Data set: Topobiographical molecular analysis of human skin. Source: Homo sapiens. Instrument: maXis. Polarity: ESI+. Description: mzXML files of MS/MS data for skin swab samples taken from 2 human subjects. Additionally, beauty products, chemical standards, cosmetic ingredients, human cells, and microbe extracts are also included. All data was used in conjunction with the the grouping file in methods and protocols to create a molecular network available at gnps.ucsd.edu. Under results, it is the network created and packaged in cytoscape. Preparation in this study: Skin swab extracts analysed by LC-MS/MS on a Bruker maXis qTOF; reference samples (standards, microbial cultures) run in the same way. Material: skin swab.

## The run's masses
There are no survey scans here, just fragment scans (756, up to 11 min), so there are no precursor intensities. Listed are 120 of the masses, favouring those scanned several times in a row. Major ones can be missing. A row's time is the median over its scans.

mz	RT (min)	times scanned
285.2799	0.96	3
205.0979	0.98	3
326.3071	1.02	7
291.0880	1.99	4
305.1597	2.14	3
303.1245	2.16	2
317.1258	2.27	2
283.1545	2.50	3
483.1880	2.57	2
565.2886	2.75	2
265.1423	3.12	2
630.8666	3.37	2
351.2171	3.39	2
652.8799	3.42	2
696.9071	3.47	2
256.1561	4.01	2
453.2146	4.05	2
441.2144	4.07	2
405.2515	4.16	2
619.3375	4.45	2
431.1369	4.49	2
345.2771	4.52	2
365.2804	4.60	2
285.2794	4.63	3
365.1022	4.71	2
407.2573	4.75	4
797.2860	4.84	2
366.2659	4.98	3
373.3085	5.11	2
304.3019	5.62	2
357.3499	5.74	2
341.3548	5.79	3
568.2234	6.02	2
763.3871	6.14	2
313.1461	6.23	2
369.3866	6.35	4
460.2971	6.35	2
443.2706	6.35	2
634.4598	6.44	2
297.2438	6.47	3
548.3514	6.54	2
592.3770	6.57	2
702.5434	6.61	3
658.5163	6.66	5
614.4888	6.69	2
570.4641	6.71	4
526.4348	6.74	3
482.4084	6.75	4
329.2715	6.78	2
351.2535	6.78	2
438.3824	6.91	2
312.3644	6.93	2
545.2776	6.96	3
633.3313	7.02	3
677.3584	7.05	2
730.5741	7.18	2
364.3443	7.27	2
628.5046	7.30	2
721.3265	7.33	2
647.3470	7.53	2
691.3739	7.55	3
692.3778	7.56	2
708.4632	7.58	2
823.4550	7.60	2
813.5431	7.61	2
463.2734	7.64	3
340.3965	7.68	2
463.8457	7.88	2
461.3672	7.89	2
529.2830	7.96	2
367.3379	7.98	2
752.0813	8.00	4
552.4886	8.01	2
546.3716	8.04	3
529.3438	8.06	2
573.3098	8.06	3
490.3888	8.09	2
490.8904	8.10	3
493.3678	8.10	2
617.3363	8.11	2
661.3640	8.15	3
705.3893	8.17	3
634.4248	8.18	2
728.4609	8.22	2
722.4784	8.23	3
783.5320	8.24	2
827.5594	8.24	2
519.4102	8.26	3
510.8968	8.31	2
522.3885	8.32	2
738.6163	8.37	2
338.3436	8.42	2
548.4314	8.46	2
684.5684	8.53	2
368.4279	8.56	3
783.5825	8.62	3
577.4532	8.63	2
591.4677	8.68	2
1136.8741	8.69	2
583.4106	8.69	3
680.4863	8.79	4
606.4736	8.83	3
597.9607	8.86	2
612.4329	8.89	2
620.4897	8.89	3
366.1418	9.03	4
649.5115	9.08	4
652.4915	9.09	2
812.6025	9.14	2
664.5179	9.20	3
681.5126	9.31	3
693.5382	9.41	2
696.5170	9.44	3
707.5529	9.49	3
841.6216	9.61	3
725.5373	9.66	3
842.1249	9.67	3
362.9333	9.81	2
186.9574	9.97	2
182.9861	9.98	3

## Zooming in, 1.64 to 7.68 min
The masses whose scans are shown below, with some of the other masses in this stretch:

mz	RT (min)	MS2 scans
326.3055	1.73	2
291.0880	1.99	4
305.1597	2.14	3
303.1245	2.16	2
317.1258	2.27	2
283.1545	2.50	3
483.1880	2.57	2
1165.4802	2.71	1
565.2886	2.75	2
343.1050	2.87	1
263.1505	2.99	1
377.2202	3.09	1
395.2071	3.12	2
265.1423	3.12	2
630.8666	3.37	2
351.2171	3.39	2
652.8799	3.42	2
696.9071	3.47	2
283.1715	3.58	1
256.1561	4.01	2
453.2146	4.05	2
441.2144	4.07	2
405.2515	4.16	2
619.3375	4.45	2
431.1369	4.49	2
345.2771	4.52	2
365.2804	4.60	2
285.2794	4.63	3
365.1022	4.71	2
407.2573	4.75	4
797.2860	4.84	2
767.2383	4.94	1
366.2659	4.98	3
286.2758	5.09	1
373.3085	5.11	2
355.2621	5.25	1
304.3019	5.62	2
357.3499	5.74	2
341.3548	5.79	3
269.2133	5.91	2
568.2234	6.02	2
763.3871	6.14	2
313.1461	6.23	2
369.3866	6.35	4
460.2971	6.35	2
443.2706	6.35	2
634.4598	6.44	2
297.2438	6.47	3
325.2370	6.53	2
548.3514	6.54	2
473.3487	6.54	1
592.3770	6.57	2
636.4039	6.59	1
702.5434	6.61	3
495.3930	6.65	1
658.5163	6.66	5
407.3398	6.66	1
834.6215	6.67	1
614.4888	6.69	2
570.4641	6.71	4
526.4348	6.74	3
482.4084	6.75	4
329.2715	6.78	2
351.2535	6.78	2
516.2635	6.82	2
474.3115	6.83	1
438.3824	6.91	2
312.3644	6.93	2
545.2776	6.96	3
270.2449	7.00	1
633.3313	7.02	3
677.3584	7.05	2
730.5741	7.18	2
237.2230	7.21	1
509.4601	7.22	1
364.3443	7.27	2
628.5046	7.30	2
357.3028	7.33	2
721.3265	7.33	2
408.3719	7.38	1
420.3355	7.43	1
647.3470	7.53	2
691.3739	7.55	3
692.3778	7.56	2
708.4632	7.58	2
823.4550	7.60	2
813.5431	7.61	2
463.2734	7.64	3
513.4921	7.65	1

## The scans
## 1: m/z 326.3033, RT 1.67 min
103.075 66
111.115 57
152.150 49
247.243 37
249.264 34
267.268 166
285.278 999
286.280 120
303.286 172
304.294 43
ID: Ion formula C20H40NO2+; adduct and structure open.
Assigned peaks:
103.075: C5H11O2+
111.115: C8H15+
267.268: C18H35O+ loss of C2H5NO
285.278: C18H37O2+ loss of C2H3N

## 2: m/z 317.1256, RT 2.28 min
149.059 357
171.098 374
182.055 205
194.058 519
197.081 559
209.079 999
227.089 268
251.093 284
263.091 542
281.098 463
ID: Ion formula C14H21O8+; adduct and structure open. Possibly formed in the source.
Assigned peaks:
149.059: C9H9O2+ loss of C5H12O6
197.081: C10H13O4+ loss of C4H8O4
209.079: C11H13O4+ loss of C3H8O4
227.089: C11H15O5+ loss of C3H6O3
251.093: C13H15O5+
263.091: C14H15O5+ loss of 3 H2O
281.098: C14H17O6+ loss of 2 H2O

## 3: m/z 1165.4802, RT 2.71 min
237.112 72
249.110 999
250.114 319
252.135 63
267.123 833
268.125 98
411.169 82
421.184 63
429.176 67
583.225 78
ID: Ion formula C56H77O26+; adduct and structure open. Likely class: Lignan glycosides.
Assigned peaks:
237.112: C13H17O4+
249.110: C14H17O4+
267.123: C14H19O5+
411.169: C31H23O+
421.184: C22H29O8+
429.176: C20H29O10+

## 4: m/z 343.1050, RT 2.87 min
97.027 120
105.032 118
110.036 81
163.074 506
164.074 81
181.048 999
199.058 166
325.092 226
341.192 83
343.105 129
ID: Ion formula C15H19O9+; adduct and structure open.
Assigned peaks:
97.027: C5H5O2+
105.032: C7H5O+
163.074: C10H11O2+ loss of C5H8O7
181.048: C9H9O4+ loss of C6H10O5
199.058: C9H11O5+ loss of C6H8O4
325.092: C15H17O8+ loss of H2O

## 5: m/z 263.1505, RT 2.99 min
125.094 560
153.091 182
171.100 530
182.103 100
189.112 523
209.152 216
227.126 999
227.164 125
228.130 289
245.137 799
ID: C12H23O6+; most likely C12H22O6 as [M+H]+. No structure assigned. Likely class: Hydroxy acids and derivatives.
Assigned peaks:
125.094: C8H13O+ loss of C4H10O5
153.091: C9H13O2+
171.100: C9H15O3+ loss of C3H8O3
189.112: C9H17O4+ loss of C3H6O2
227.126: C12H19O4+ loss of 2 H2O
245.137: C12H21O5+ loss of H2O

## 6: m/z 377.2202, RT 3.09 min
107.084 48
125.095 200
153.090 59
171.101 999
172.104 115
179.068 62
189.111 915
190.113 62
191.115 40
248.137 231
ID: Ion formula C18H33O8+; adduct and structure open. Likely class: Fatty Acyls.
Assigned peaks:
107.084: C8H11+
125.095: C8H13O+
153.090: C9H13O2+
171.101: C9H15O3+
179.068: C10H11O3+
189.111: C9H17O4+ loss of C9H16O4

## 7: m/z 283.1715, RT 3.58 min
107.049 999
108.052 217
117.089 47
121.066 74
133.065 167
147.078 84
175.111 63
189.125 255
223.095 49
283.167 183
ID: Ion formula C19H23O2+; adduct and structure open.
Assigned peaks:
107.049: C7H7O+ loss of C12H16O
117.089: C6H13O2+ loss of C13H10
133.065: C9H9O+ loss of C10H14O
147.078: C10H11O+ loss of C9H12O
175.111: C12H15O+ loss of C7H8O
189.125: C13H17O+ loss of C6H6O
283.167: C19H23O2+ (precursor)
Possible structures for C19H24O3 [M+H-H2O]+ (probability):
Centrolobol, Oc1ccc(CCCCC(O)CCc2ccc(O)cc2)cc1: 0.10
other: 0.90

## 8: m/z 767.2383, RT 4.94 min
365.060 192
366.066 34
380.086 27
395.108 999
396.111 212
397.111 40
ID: Ion formula C40H40NaO14+; adduct and structure open. Likely class: Flavonoids.

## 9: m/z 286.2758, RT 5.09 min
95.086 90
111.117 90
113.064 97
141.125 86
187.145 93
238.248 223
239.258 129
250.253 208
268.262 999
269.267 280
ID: Ion formula C17H36NO2+; adduct and structure open.
Assigned peaks:
95.086: C7H11+
111.117: C8H15+ loss of C9H21NO2
141.125: C9H17O+ loss of C8H19NO
250.253: C17H32N+ loss of 2 H2O
268.262: C17H34NO+ loss of H2O

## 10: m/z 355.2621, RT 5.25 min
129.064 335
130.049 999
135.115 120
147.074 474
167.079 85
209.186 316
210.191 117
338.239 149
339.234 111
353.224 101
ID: Ion formula C19H35N2O4+; adduct and structure open. Likely class: Carboxylic acids and derivatives.
Assigned peaks:
129.064: C5H9N2O2+
130.049: C5H8NO3+
135.115: C10H15+
147.074: C5H11N2O3+
167.079: C8H11N2O2+ loss of C11H24O2

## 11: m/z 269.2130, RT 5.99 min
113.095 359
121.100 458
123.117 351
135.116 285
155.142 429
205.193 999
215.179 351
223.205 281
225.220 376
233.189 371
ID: Ion formula C16H29O3+; adduct and structure open.
Assigned peaks:
113.095: C7H13O+ loss of C9H16O2
121.100: C9H13+ loss of C7H16O3
123.117: C9H15+ loss of C7H14O3
135.116: C10H15+ loss of C6H14O3
155.142: C10H19O+ loss of C6H10O2
205.193: C15H25+ loss of CH2O2 + H2O
215.179: C16H23+ loss of 3 H2O
223.205: C15H27O+ loss of CH2O2
225.220: C15H29O+ loss of CO2
233.189: C16H25O+ loss of 2 H2O

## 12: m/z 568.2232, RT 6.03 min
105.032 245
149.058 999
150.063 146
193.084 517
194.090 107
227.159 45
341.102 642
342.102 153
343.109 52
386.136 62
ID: C30H34NO10+; most likely C30H30O10 as [M+NH4]+. No structure assigned.
Assigned peaks:
105.032: C7H5O+
149.058: C9H9O2+
193.084: C11H13O3+
341.102: C19H17O6+
386.136: C24H20NO4+ loss of C6H14O6
Possible structures for C30H30O10 [M+NH4]+ (probability):
O=C(OCCOCCOC(=O)c1ccccc1C(=O)OCCOCCOC(=O)c1ccccc1)c1ccccc1 (in silico): 0.15
O=C(OCCOCCOC(=O)c1ccc(C(=O)OCCOCCOC(=O)c2ccccc2)cc1)c1ccccc1 (in silico): 0.04
other: 0.81

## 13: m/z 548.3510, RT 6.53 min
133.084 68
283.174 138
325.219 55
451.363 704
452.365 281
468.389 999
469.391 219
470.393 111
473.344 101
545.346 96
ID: Best ion formula, uncertain: C24H54NO10S+. A better scan would help confirm this.

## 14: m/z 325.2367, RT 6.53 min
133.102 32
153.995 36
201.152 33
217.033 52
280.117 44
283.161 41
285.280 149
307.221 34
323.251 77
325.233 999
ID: Best ion formula, uncertain: C17H34NaO4+. This ion alone may not settle the call.

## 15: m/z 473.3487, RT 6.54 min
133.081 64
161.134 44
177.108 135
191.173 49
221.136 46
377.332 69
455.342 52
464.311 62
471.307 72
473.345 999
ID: Best ion formula, uncertain: C26H49O7+. A better scan would help confirm this.

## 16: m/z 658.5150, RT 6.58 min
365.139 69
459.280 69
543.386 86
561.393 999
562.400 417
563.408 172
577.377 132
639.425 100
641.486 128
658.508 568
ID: Best ion formula, uncertain: C33H72NO11+. A better scan would help confirm this.

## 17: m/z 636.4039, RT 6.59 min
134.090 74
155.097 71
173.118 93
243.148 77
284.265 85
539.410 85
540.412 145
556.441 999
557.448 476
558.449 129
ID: Best ion formula, uncertain: C28H62NO12S+.

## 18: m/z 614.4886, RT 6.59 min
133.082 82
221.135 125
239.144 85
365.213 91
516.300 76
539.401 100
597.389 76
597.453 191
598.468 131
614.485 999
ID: Best ion formula, uncertain: C31H68NO10+. A better scan would help confirm this.

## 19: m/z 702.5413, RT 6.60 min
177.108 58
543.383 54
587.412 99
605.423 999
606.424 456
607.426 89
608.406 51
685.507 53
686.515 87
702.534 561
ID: Best ion formula, uncertain: C35H76NO12+. A better scan would help confirm this.

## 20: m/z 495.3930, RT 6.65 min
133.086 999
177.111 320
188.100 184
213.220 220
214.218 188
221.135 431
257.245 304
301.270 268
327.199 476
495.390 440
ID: Best ion formula, uncertain: C26H55O8+.
Assigned peaks:
133.086: C6H13O3+
177.111: C8H17O4+
213.220: C14H29O+
221.135: C10H21O5+
257.245: C16H33O2+
301.270: C18H37O3+ loss of C8H18O5
327.199: C14H31O8+ loss of C12H24
495.390: C26H55O8+ (precursor)
Possible structures for C26H54O8 [M+H]+ (probability):
Dodecylheptaglycol, CCCCCCCCCCCCOCCOCCOCCOCCOCCOCCOCCO: 0.43
CCCCCCCCCCCCC(O)COCCOCCOCCOCCOCCOCCO: 0.04
other: 0.53

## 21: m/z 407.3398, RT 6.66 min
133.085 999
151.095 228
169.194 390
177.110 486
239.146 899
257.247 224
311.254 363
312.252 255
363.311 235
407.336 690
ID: Tentatively Laureth-5, CCCCCCCCCCCCOCCOCCOCCOCCOCCO or a related isomer (C22H46O6, [M+H]+). Likely class: Organooxygen compounds.
Assigned peaks:
151.095: C6H15O4+
169.194: C12H25+
239.146: C10H23O6+ loss of C12H24
257.247: C16H33O2+ loss of C6H14O4
311.254: C19H35O3+
363.311: C20H43O5+ loss of C2H4O
407.336: C22H47O6+ (precursor)
Possible structures for C22H46O6 [M+H]+ (probability):
Laureth-5, CCCCCCCCCCCCOCCOCCOCCOCCOCCO: 0.43
CCCCCCCCC(C)CCOCCOCCOCCOCCOCCO: 0.04
CCCCCCCCCC(C)COCCOCCOCCOCCOCCO: 0.04
other: 0.49

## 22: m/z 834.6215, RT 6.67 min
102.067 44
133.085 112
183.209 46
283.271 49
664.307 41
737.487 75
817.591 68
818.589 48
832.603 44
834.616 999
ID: Best ion formula, uncertain: C41H88NO15+. A better scan would help confirm this.

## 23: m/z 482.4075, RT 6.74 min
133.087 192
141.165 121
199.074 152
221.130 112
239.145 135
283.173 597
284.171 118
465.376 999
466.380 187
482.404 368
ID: C25H56NO7+; most likely C25H52O7 as [M+NH4]+. No structure assigned. Likely class: Organooxygen compounds. A better scan would help confirm this.
Assigned peaks:
239.145: C10H23O6+
283.173: C12H27O7+ loss of C13H29N
284.171: C11H26NO7+ loss of C14H30
465.376: C25H53O7+ loss of NH3
482.404: C25H56NO7+ (precursor)
Possible structures for C25H52O7 [M+NH4]+ (probability):
CCCCCCCCCCCCCOCCOCCOCCOCCOCCOCCO: 0.27
CC(C)CCCCCCCCCCOCCOCCOCCOCCOCCOCCO: 0.12
other: 0.61

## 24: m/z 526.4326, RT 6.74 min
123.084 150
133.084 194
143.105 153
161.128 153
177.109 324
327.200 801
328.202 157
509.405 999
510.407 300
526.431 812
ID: C27H60NO8+; most likely C27H56O8 as [M+NH4]+. No structure assigned. A better scan would help confirm this.
Assigned peaks:
143.105: C8H15O2+
327.200: C14H31O8+ loss of C13H29N
509.405: C27H57O8+ loss of NH3
526.431: C27H60NO8+ (precursor)
Possible structures for C27H56O8 [M+NH4]+ (probability):
CCCCCCCCCCCCCOCCOCCOCCOCCOCCOCCOCCO: 0.16
CC(C)CCCCCCCCCCOCCOCCOCCOCCOCCOCCOCCO: 0.12
other: 0.72

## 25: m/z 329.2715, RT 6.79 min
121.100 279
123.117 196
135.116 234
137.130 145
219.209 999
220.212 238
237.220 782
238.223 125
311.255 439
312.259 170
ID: Likely the lipid MG 16:1 (C19H36O4, [M+H]+).
Assigned peaks:
121.100: C9H13+
123.117: C9H15+
135.116: C10H15+
137.130: C10H17+ loss of C9H20O4
219.209: C16H27+
237.220: C16H29O+ loss of C3H8O3
311.255: C19H35O3+ loss of H2O

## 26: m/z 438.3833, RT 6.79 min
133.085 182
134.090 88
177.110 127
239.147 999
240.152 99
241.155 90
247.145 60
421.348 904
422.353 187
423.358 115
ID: C23H52NO6+; most likely C23H48O6 as [M+NH4]+. No structure assigned.
Assigned peaks:
239.147: C10H23O6+ loss of C13H29N
421.348: C23H49O6+ loss of NH3
Possible structures for C23H48O6 [M+NH4]+ (probability):
2-[2-[2-[2-(2-tridecoxyethoxy)ethoxy]ethoxy]ethoxy]ethanol, CCCCCCCCCCCCCOCCOCCOCCOCCOCCO: 0.37
CCCCCCCCCCC(C)COCCOCCOCCOCCOCCO (in silico): 0.03
other: 0.60

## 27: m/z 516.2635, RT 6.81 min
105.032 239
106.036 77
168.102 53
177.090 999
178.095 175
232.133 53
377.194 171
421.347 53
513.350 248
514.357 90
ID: C28H38NO8+; most likely C28H34O8 as [M+NH4]+. No structure assigned. A better scan would help confirm this.
Assigned peaks:
105.032: C7H5O+
168.102: C9H14NO2+
177.090: C11H13O2+
232.133: C14H18NO2+
377.194: C21H29O6+ loss of C7H9NO2

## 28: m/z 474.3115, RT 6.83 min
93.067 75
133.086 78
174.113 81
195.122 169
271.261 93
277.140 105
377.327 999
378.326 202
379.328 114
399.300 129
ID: C21H48NO8S+; most likely C21H44O8S as [M+NH4]+. No structure assigned. A better scan would help confirm this.
Assigned peaks:
133.086: C6H13O3+
174.113: C8H16NO3+
195.122: C8H19O5+
271.261: C17H35O2+
377.327: C21H45O5+ loss of H3NO3S
Possible structures for C21H44O8S [M+NH4]+ (probability):
CCCCCCCCCCCCCOCCOCCOCCOCCOS(=O)(=O)O: 0.37
other: 0.63

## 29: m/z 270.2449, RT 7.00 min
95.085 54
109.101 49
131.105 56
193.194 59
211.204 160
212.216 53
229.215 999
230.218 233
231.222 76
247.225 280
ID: Best ion formula, uncertain: C16H32NO2+. A better scan would help confirm this.
Assigned peaks:
95.085: C7H11+ loss of C9H21NO2
109.101: C8H13+ loss of C8H19NO2
131.105: C7H15O2+ loss of C9H17N
193.194: C14H25+ loss of C2H7NO2
211.204: C14H27O+ loss of C2H5NO
229.215: C14H29O2+ loss of C2H3N

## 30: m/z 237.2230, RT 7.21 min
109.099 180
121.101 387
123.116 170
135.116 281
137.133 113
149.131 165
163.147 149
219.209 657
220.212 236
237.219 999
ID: Ion formula C16H29O+; adduct and structure open.
Assigned peaks:
109.099: C8H13+ loss of C8H16O
121.101: C9H13+ loss of C7H16O
123.116: C9H15+ loss of C7H14O
135.116: C10H15+ loss of C6H14O
137.133: C10H17+ loss of C6H12O
149.131: C11H17+ loss of C5H12O
163.147: C12H19+ loss of C4H10O
219.209: C16H27+ loss of H2O
237.219: C16H29O+ (precursor)
Possible structures for C16H28O [M+H]+ (probability):
Ambroxide, CC1(C)CCCC2(C)C1CCC1(C)OCCC12: 0.10
other: 0.90

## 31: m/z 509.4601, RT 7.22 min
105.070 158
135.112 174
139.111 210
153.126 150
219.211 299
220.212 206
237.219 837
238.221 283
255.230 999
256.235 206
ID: Ion formula C32H61O4+; adduct and structure open.
Assigned peaks:
105.070: C8H9+
139.111: C9H15O+
153.126: C10H17O+
219.211: C16H27+
237.219: C16H29O+
255.230: C16H31O2+

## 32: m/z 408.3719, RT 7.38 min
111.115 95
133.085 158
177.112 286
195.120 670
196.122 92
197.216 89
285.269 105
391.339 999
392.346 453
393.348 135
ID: C22H50NO5+; most likely C22H46O5 as [M+NH4]+. No structure assigned.
Assigned peaks:
111.115: C8H15+
195.120: C8H19O5+
391.339: C22H47O5+ loss of NH3
Possible structures for C22H46O5 [M+NH4]+ (probability):
2-[2-[2-(2-tetradecoxyethoxy)ethoxy]ethoxy]ethanol, CCCCCCCCCCCCCCOCCOCCOCCOCCO: 0.45
CCCCCCCCCCC(C)CCOCCOCCOCCOCCO (in silico): 0.03
other: 0.52

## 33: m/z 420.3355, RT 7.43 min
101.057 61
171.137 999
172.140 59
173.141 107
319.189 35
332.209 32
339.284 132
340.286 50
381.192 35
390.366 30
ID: C22H46NO6+; most likely C22H42O6 as [M+NH4]+. No structure assigned.
Assigned peaks:
171.137: C10H19O2+
339.284: C21H39O3+
Possible structures for C22H42O6 [M+NH4]+ (probability):
2-[2-(2-octanoyloxyethoxy)ethoxy]ethyl octanoate, CCCCCCCC(=O)OCCOCCOCCOC(=O)CCCCCCC: 0.21
Triethylene glycol bis(2-ethylhexanoate), CCCCC(CC)C(=O)OCCOCCOCCOC(=O)C(CC)CCCC: 0.10
other: 0.69

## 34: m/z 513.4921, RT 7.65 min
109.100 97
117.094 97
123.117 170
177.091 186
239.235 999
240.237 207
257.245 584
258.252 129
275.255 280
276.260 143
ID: Ion formula C32H65O4+; adduct and structure open.
Assigned peaks:
109.100: C8H13+
123.117: C9H15+
239.235: C16H31O+
257.245: C16H33O2+
275.255: C16H35O3+

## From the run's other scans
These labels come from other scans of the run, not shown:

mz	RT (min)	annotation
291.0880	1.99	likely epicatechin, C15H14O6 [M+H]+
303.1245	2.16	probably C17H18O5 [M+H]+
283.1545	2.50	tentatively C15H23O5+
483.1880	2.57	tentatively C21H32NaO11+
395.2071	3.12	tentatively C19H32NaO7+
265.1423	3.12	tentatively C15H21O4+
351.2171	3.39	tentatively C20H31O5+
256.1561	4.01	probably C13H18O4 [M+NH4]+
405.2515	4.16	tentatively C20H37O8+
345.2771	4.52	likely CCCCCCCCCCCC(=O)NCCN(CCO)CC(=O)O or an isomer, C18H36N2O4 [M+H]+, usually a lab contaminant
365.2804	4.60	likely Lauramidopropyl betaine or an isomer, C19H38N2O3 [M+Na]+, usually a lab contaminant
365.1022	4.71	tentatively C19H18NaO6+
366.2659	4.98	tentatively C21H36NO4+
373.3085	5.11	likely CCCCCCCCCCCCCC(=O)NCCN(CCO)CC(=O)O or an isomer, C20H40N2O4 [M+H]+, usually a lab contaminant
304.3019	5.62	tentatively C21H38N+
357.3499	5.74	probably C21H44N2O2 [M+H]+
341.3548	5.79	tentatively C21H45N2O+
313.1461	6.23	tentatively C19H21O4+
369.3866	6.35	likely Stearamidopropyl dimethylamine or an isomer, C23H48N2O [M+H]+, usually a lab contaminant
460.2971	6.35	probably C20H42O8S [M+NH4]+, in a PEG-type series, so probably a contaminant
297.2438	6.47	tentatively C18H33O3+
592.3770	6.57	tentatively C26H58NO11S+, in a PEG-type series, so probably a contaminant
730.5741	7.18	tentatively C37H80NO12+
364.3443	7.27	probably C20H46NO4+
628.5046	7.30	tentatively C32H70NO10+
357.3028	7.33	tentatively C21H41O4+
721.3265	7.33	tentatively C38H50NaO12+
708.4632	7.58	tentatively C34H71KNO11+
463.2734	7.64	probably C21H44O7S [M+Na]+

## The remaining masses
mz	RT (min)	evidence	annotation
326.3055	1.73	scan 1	C20H40NO2+
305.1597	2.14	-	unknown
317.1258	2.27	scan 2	C14H21O8+
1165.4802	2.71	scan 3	C56H77O26+
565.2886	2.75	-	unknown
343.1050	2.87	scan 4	C15H19O9+
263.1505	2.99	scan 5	probably C12H22O6 [M+H]+
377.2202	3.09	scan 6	C18H33O8+
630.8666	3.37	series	likely an ethoxylated polymer, in a series with steps of C2H4O
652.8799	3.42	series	likely an ethoxylated polymer, in a series with steps of C2H4O
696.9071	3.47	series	likely an ethoxylated polymer, in a series with steps of C2H4O
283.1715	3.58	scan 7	C19H23O2+
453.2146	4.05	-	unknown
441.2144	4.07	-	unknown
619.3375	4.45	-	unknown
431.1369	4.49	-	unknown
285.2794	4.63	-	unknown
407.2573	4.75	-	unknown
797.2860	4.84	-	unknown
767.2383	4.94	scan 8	C40H40NaO14+
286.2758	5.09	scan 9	C17H36NO2+
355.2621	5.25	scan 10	C19H35N2O4+
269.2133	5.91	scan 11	C16H29O3+
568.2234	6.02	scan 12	probably C30H30O10 [M+NH4]+
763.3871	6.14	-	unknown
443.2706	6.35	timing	probably [M+H]+ of the molecule that gives 460.2971 (C20H42O8S), in a PEG-type series, so probably a contaminant
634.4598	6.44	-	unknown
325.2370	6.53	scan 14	tentatively C17H34NaO4+
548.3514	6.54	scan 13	tentatively C24H54NO10S+, in a PEG-type series, so probably a contaminant
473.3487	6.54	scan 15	tentatively C26H49O7+
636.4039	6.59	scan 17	tentatively C28H62NO12S+, in a PEG-type series, so probably a contaminant
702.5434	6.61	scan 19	tentatively C35H76NO12+, in a PEG-type series, so probably a contaminant
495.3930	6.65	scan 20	tentatively C26H55O8+
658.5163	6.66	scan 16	tentatively C33H72NO11+, in a PEG-type series, so probably a contaminant
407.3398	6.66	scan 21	tentatively Laureth-5 or an isomer, C22H46O6 [M+H]+, usually a lab contaminant
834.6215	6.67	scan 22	tentatively C41H88NO15+
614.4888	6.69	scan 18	tentatively C31H68NO10+, in a PEG-type series, so probably a contaminant
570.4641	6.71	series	likely an ethoxylated polymer, in a series with steps of C2H4O
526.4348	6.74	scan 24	probably C27H56O8 [M+NH4]+, in a PEG-type series, so probably a contaminant
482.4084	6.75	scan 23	probably C25H52O7 [M+NH4]+, in a PEG-type series, so probably a contaminant
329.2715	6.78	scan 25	likely MG 16:1, C19H36O4 [M+H]+
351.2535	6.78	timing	probably [M+Na]+ of the molecule that gives 329.2715 (likely MG 16:1)
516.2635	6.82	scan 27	probably C28H34O8 [M+NH4]+
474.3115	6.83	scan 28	probably C21H44O8S [M+NH4]+
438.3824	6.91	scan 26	probably C23H48O6 [M+NH4]+, in a PEG-type series, so probably a contaminant
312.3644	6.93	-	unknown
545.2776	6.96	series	likely an ethoxylated polymer, in a series with steps of C2H4O
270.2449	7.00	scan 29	tentatively C16H32NO2+
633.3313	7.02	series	likely an ethoxylated polymer, in a series with steps of C2H4O
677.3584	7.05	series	likely an ethoxylated polymer, in a series with steps of C2H4O
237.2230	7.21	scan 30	C16H29O+
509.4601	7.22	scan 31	C32H61O4+
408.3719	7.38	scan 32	probably C22H46O5 [M+NH4]+
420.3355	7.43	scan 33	probably C22H42O6 [M+NH4]+
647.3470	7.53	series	likely an ethoxylated polymer, in a series with steps of C2H4O
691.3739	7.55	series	likely an ethoxylated polymer, in a series with steps of C2H4O
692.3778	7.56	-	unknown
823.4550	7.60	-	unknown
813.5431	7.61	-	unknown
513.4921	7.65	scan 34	C32H65O4+

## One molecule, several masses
- At 6.35 min, 2 masses probably come from one molecule, C20H42O8S, in a PEG-type series, so probably a contaminant: 460.2971 [M+NH4]+ and 443.2706 [M+H]+.
- At 6.78 min, 2 masses probably come from one molecule, likely MG 16:1 (C19H36O4): 329.2715 [M+H]+ and 351.2535 [M+Na]+.